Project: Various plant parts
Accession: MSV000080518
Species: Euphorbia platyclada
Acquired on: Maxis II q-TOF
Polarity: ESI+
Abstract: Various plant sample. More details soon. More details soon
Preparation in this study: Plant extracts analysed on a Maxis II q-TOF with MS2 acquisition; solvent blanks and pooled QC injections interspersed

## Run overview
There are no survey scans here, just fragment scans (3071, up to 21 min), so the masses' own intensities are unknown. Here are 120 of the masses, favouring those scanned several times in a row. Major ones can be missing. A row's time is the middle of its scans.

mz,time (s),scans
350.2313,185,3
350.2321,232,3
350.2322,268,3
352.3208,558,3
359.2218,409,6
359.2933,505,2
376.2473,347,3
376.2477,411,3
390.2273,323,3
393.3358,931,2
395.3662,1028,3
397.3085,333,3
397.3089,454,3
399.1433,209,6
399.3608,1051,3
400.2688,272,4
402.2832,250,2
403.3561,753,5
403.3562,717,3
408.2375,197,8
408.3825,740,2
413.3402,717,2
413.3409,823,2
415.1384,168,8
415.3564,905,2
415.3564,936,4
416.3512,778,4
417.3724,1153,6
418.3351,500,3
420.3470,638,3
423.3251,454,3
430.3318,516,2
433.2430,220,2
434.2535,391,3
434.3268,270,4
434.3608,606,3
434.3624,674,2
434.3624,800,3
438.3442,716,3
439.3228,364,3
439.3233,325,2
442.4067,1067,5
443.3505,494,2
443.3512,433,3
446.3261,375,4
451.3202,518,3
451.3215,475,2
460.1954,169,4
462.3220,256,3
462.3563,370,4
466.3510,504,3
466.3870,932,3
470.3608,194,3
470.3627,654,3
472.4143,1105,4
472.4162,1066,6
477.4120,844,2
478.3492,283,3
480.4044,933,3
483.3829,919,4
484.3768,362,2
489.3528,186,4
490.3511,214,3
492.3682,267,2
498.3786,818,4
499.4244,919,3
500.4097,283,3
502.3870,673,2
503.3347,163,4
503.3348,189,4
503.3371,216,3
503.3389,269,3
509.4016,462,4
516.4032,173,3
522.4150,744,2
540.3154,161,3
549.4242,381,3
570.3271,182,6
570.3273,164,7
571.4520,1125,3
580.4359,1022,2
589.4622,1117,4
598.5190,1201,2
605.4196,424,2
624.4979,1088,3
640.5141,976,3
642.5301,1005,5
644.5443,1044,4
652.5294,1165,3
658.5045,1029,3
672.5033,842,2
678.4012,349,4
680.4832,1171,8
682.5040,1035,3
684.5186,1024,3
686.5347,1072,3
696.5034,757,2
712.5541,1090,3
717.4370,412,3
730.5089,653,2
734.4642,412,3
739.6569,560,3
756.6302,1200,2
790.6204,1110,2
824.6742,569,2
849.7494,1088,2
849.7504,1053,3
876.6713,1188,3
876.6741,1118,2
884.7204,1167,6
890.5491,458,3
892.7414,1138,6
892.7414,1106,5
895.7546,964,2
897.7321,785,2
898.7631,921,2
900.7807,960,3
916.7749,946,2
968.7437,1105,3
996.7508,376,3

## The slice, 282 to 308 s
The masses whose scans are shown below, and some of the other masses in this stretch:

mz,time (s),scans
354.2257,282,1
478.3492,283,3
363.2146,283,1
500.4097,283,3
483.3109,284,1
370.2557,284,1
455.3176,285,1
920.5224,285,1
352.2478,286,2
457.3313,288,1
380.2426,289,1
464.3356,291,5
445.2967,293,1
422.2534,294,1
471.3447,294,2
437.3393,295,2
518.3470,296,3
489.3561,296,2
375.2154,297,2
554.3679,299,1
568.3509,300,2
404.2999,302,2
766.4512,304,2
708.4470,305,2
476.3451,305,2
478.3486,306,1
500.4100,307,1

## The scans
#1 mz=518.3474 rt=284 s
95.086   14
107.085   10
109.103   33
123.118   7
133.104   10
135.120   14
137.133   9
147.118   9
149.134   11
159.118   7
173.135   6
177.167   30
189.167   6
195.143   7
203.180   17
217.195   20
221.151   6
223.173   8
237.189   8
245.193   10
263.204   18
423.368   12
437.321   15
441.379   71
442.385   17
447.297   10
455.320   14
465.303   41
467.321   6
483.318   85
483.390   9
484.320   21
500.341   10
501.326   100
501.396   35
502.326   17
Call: Tentative composition C30H48NO6+.

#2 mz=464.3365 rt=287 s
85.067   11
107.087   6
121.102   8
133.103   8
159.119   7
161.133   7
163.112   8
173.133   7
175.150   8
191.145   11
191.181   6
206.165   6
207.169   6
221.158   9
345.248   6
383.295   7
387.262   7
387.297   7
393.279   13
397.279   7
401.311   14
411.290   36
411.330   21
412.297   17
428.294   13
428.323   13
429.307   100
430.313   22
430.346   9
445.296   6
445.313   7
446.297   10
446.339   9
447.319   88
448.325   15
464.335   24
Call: Tentative composition C27H46NO5+. This scan alone may not settle the call. Much of the strong signal is not assigned to this ion.

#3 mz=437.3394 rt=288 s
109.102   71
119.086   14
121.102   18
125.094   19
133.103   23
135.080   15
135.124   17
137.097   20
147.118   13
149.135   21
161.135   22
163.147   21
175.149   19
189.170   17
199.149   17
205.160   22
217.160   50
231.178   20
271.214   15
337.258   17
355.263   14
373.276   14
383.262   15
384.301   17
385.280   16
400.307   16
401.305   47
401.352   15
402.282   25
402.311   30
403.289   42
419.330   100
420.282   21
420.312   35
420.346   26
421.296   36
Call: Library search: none. Tentative formulas, best first: C22H49N2O4S+, score 0.27. Mass differences fit NH3 to 420.312, H2O to 419.330. By mass alone: 109.102 C8H13+.

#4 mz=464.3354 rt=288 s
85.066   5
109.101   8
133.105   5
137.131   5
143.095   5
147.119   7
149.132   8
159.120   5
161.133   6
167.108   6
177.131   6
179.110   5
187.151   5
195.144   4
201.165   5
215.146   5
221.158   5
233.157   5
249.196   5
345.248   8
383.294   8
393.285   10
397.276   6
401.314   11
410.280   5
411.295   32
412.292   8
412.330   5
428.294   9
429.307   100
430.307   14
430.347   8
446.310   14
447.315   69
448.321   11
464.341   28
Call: Tentative composition C27H46NO5+. This scan alone may not settle the call.

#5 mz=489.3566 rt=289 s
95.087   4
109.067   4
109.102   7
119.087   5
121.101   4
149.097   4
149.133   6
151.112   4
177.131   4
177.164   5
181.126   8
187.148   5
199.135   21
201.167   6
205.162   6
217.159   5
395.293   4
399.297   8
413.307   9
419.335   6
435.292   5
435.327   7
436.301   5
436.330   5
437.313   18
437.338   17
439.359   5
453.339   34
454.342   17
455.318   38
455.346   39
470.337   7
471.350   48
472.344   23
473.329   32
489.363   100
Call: The ion is C30H49O5+. This scan alone may not settle the call.
Peak assignments:
- 95.087: C7H11+
- 109.102: C8H13+
- 149.097: C10H13O+
- 151.112: C10H15O+
- 187.148: C14H19+
- 217.159: C15H21O+
- 395.293: C27H39O2+
- 413.307: C27H41O3+
- 435.327: C30H43O2+
- 453.339: C30H45O3+
- 455.318: C29H43O4+
- 471.350: C30H47O4+
- 473.329: C29H45O5+

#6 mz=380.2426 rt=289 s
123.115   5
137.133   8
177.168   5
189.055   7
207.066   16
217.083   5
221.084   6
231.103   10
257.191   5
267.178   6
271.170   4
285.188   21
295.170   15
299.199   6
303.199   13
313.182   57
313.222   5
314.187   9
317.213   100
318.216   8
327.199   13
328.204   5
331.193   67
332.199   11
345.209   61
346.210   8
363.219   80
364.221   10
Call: C21H34NO5+; most likely C21H30O5 as [M+NH4]+. No structure assigned.
Peak assignments:
- 123.115: C9H15+
- 189.055: C11H9O3+
- 207.066: C11H11O4+
- 257.191: C18H25O+
- 271.170: C18H23O2+
- 285.188: C19H25O2+
- 295.170: C20H23O2+
- 299.199: C20H27O2+
- 313.182: C20H25O3+
- 317.213: C20H29O3+
- 327.199: C21H27O3+
- 331.193: C20H27O4+
- 345.209: C21H29O4+
- 363.219: C21H31O5+

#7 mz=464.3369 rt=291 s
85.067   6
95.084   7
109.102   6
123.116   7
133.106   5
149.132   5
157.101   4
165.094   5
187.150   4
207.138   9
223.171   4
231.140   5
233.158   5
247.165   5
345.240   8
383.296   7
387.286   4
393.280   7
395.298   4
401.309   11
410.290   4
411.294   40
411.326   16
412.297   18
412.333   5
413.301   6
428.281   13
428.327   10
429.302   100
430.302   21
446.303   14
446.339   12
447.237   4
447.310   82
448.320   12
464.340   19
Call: Tentative composition C27H46NO5+.
Peak assignments:
- 95.084: C7H11+
- 109.102: C8H13+
- 123.116: C9H15+
- 157.101: C12H13+
- 207.138: C13H19O2+
- 231.140: C15H19O2+
- 345.240: C22H33O3+
- 383.296: C26H39O2+
- 387.286: C25H39O3+
- 393.280: C27H37O2+
- 410.290: C23H40NO5+
- 429.302: C27H41O4+
- 447.310: C27H43O5+
- 464.340: precursor

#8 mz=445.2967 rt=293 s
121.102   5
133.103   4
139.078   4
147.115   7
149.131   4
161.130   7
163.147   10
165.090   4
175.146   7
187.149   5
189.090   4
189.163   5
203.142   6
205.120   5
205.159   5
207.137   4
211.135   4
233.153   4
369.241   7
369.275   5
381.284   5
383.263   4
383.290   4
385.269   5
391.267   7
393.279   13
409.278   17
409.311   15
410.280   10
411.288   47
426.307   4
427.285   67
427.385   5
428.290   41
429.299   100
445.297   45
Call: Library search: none. Formula: undetermined. Mass differences fit H2O to 427.285, 2 H2O to 409.278.

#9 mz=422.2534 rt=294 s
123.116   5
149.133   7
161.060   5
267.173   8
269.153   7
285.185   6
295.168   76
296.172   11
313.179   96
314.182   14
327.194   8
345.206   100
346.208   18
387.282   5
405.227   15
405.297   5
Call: C23H36NO6+; most likely C23H32O6 as [M+NH4]+. No structure assigned.
Peak assignments:
- 123.116: C9H15+
- 161.060: C10H9O2+
- 285.185: C19H25O2+
- 295.168: C20H23O2+
- 313.179: C20H25O3+
- 327.194: C21H27O3+
- 345.206: C21H29O4+
- 405.227: C23H33O6+

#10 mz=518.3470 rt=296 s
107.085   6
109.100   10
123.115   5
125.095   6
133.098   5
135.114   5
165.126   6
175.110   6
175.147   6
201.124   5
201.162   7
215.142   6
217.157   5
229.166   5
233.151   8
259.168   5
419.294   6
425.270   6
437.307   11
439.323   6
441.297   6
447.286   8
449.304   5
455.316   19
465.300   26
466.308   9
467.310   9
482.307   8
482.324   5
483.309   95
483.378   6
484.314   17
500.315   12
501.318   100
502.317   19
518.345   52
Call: C30H48NO6+; most likely C30H44O6 as [M+NH4]+. No structure assigned.
Peak assignments:
- 107.085: C8H11+
- 109.100: C8H13+
- 123.115: C9H15+
- 125.095: C8H13O+
- 165.126: C11H17O+
- 175.110: C12H15O+
- 175.147: C13H19+
- 201.162: C15H21+
- 215.142: C15H19O+
- 217.157: C15H21O+
- 233.151: C15H21O2+
- 259.168: C17H23O2+
- 419.294: C29H39O2+
- 425.270: C27H37O4+
- 437.307: C29H41O3+
- 439.323: C29H43O3+
- 441.297: C28H41O4+
- 447.286: C30H39O3+
- 455.316: C29H43O4+
- 465.300: C30H41O4+
- 482.324: C30H44NO4+
- 483.309: C30H43O5+
- 501.318: C30H45O6+
- 502.317: C29H44NO6+
- 518.345: precursor

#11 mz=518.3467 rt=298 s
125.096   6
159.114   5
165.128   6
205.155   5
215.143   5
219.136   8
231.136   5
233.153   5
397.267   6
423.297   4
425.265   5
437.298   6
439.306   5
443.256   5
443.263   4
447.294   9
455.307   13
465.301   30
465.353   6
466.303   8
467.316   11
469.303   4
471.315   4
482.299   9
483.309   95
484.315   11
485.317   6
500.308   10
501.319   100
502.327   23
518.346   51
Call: C30H48NO6+; most likely C30H44O6 as [M+NH4]+. No structure assigned.
Peak assignments:
- 125.096: C8H13O+
- 165.128: C11H17O+
- 215.143: C15H19O+
- 219.136: C14H19O2+
- 231.136: C15H19O2+
- 233.153: C15H21O2+
- 425.265: C27H37O4+
- 439.306: C25H43O6+
- 465.301: C30H41O4+
- 471.315: C29H43O5+
- 483.309: C30H43O5+
- 501.319: C30H45O6+
- 518.346: precursor

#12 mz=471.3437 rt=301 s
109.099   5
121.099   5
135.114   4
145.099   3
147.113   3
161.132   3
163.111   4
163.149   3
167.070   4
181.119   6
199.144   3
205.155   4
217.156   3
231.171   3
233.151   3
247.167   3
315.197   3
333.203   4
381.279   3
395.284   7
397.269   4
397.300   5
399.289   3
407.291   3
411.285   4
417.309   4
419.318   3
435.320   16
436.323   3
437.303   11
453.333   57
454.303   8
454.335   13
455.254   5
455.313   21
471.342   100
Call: Tentative composition C30H47O4+.
Peak assignments:
- 109.099: C8H13+
- 163.111: C11H15O+
- 163.149: C12H19+
- 167.070: C9H11O3+
- 217.156: C15H21O+
- 233.151: C15H21O2+
- 247.167: C16H23O2+
- 315.197: C20H27O3+
- 333.203: C20H29O4+
- 381.279: C26H37O2+
- 397.269: C26H37O3+
- 399.289: C26H39O3+
- 407.291: C28H39O2+
- 411.285: C27H39O3+
- 417.309: C30H41O+
- 419.318: C26H43O4+
- 437.303: C29H41O3+
- 453.333: C30H45O3+
- 455.313: C29H43O4+
- 471.342: precursor

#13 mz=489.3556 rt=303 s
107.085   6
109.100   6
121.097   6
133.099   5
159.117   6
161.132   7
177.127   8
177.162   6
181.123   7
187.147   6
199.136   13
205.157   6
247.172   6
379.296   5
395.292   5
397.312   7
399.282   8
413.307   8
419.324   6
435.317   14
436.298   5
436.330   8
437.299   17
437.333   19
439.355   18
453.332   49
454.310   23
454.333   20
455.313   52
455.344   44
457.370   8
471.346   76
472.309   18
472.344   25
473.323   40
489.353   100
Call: Tentative composition C30H49O5+. This scan alone may not settle the call.
Peak assignments:
- 107.085: C8H11+
- 109.100: C8H13+
- 159.117: C12H15+
- 177.127: C12H17O+
- 181.123: C11H17O2+
- 187.147: C14H19+
- 205.157: C14H21O+
- 247.172: C16H23O2+
- 379.296: C27H39O+
- 395.292: C27H39O2+
- 397.312: C27H41O2+
- 413.307: C27H41O3+
- 437.299: C29H41O3+
- 453.332: C30H45O3+
- 455.313: C29H43O4+
- 471.346: C30H47O4+
- 473.323: C29H45O5+
- 489.353: precursor

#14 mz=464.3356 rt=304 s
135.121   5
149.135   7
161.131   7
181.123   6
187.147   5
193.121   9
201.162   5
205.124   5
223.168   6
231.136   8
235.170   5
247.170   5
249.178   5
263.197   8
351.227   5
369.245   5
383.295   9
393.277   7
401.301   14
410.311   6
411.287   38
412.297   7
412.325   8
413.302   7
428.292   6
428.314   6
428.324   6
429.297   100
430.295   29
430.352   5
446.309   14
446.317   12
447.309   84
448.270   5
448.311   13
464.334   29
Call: The ion is C27H46NO5+.
Peak assignments:
- 181.123: C11H17O2+
- 187.147: C14H19+
- 193.121: C12H17O2+
- 201.162: C15H21+
- 205.124: C13H17O2+
- 223.168: C14H23O2+
- 231.136: C15H19O2+
- 235.170: C15H23O2+
- 247.170: C16H23O2+
- 351.227: C24H31O2+
- 369.245: C24H33O3+
- 383.295: C26H39O2+
- 393.277: C27H37O2+
- 401.301: C26H41O3+
- 411.287: C27H39O3+
- 428.314: C27H42NO3+
- 429.297: C27H41O4+
- 430.295: C26H40NO4+
- 447.309: C27H43O5+
- 464.334: precursor

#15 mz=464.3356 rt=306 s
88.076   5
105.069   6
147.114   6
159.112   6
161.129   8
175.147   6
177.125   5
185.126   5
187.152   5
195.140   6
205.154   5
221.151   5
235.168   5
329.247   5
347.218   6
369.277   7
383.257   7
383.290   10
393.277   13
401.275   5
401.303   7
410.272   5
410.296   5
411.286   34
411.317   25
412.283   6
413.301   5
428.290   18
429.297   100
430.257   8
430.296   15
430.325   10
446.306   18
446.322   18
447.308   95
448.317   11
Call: The ion is C27H46NO5+.
Peak assignments:
- 105.069: C8H9+
- 175.147: C13H19+
- 177.125: C12H17O+
- 195.140: C12H19O2+
- 221.151: C14H21O2+
- 235.168: C15H23O2+
- 329.247: C22H33O2+
- 347.218: C21H31O4+
- 369.277: C25H37O2+
- 383.257: C25H35O3+
- 383.290: C26H39O2+
- 393.277: C27H37O2+
- 401.303: C26H41O3+
- 411.286: C27H39O3+
- 412.283: C26H38NO3+
- 429.297: C27H41O4+
- 430.296: C26H40NO4+
- 446.322: C27H44NO4+
- 447.308: C27H43O5+

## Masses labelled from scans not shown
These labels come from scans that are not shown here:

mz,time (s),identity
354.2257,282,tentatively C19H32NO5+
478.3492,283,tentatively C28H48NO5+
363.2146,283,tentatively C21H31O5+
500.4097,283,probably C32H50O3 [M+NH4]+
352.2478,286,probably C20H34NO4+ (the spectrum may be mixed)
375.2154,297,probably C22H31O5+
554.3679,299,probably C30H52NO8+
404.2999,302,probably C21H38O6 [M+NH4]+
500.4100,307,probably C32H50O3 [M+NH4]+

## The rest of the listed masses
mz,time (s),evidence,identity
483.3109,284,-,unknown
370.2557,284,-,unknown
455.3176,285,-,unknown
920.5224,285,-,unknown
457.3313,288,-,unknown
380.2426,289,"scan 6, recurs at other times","probably C21H30O5 [M+NH4]+ (perhaps background, or a peak's tail)"
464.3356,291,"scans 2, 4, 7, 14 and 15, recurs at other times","tentatively C27H46NO5+ (the spectrum may be mixed) (perhaps background, or a peak's tail)"
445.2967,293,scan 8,unknown
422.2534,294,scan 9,probably C23H32O6 [M+NH4]+
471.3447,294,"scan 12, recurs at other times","tentatively C30H47O4+ (perhaps background, or a peak's tail)"
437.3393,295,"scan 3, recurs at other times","unknown (perhaps background, or a peak's tail)"
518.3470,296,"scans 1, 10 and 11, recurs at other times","probably C30H44O6 [M+NH4]+ (perhaps background, or a peak's tail)"
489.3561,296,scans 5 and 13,probably C30H49O5+
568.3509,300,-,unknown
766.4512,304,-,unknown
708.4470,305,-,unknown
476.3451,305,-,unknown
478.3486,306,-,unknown